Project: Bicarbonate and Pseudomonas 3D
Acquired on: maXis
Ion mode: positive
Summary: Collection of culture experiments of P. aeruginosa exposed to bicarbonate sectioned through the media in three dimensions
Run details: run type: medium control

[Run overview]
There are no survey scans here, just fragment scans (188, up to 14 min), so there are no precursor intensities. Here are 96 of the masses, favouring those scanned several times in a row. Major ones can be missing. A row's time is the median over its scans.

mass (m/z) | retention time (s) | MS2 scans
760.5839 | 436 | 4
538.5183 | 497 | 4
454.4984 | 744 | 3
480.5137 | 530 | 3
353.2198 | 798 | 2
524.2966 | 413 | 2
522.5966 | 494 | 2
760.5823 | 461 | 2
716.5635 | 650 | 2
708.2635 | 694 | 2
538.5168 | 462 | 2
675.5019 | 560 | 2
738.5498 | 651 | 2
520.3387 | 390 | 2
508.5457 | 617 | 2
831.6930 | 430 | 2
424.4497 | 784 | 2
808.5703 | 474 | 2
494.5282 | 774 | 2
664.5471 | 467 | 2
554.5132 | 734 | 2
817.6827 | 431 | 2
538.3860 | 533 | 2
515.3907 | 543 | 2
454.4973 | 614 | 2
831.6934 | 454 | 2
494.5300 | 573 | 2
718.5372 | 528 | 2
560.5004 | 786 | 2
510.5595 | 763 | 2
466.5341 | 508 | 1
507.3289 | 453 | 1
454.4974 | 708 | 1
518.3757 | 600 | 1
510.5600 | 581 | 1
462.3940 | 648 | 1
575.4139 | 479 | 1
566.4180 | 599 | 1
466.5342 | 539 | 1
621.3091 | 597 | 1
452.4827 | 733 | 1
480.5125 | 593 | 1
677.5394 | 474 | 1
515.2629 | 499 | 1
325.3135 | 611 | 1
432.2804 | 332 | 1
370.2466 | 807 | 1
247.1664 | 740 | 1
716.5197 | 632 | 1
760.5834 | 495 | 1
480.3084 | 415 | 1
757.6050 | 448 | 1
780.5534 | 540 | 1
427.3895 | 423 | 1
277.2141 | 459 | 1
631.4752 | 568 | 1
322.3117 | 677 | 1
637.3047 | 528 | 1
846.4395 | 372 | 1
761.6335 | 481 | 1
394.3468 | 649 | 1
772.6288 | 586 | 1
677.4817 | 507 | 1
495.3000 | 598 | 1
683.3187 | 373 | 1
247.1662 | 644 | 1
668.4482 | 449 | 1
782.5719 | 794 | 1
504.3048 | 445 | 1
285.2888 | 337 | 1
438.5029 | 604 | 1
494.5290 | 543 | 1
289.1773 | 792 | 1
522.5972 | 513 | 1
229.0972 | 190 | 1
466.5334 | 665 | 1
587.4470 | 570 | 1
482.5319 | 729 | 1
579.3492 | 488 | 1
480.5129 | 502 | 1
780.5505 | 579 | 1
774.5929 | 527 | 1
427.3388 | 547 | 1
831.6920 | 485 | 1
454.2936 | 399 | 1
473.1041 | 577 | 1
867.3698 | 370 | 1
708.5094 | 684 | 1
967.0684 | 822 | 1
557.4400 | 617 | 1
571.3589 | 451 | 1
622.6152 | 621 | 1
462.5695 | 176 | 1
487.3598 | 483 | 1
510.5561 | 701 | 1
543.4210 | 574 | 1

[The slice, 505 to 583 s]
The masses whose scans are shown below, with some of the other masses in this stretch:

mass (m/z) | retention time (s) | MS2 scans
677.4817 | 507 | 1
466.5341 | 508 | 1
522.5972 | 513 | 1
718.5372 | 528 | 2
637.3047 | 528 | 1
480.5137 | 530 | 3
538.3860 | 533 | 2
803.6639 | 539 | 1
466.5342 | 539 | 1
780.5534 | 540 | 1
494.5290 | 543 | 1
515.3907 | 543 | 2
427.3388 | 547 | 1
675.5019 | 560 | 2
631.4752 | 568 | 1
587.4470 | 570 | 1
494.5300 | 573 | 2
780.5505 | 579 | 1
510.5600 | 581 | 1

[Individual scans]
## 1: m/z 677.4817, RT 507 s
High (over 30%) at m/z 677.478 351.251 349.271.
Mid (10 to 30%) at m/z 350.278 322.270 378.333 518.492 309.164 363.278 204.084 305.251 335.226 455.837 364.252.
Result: Unassigned.

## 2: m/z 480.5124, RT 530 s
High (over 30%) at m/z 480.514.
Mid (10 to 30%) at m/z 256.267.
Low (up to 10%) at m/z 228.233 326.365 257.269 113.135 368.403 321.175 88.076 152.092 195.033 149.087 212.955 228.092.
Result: Best ion formula, uncertain: C32H66NO+. This scan alone may not settle the call.

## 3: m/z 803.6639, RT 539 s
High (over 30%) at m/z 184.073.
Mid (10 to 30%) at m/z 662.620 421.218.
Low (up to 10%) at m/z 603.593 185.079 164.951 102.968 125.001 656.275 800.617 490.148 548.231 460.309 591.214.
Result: Probably SM 40:1;O3, C45H91N2O7P, as [M+H]+.
Annotated peaks:
184.073 C5H15NO4P+
662.620 C39H85NO4P+

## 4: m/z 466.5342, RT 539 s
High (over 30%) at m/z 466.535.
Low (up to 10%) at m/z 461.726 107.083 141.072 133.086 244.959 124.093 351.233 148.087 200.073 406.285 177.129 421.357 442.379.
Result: Best ion formula, uncertain: C32H68N+. This scan alone may not settle the call.

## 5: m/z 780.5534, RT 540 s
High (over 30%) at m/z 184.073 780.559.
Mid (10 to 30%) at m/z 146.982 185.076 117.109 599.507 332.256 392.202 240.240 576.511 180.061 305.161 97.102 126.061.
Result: Best ion formula, uncertain: C44H79NO8P+. Class: Glycerophospholipids.
Annotated peaks:
97.102 C7H13+
184.073 C5H15NO4P+
780.559 C44H79NO8P+ precursor

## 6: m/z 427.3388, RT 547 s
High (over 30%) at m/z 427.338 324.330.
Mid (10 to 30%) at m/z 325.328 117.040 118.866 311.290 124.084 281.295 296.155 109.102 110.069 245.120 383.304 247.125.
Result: Low-mass fragments fit 109.102 C8H13+.

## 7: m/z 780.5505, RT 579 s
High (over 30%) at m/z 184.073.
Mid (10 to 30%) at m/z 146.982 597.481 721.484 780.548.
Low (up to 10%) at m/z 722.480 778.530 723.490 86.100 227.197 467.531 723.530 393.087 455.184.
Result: Probably PC 36:5, C44H78NO8P, as [M+H]+.
Annotated peaks:
184.073 C5H15NO4P+
455.184 C22H32O8P+
721.484 C41H70O8P+ (C3H9N lost)
723.490 C41H72O8P+ (C3H7N lost)
723.530 C42H76O7P+ (C2H3NO lost)
780.548 C44H79NO8P+ precursor

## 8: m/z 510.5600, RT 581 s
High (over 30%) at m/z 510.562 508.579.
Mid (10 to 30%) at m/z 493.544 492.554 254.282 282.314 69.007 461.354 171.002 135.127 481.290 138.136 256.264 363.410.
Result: Best ion formula, uncertain: C34H72NO+. This scan alone may not settle the call. Some main peaks are unassigned, so the spectrum may be mixed.

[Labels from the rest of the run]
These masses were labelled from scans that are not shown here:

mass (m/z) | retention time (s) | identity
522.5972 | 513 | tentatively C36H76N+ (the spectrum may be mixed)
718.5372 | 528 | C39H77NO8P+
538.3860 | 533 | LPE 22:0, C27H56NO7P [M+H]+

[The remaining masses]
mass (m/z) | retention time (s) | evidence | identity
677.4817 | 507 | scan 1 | unknown
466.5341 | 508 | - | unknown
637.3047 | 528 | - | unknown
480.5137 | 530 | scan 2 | tentatively C32H66NO+
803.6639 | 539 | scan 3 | likely SM 40:1;O3, C45H91N2O7P [M+H]+
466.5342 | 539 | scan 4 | tentatively C32H68N+
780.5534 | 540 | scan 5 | tentatively C44H79NO8P+
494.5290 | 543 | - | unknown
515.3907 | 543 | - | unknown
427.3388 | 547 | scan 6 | unknown
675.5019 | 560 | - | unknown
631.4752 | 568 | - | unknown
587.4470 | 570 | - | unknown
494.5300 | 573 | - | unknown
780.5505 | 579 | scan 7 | likely PC 36:5, C44H78NO8P [M+H]+
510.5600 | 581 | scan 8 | tentatively C34H72NO+ (the spectrum may be mixed)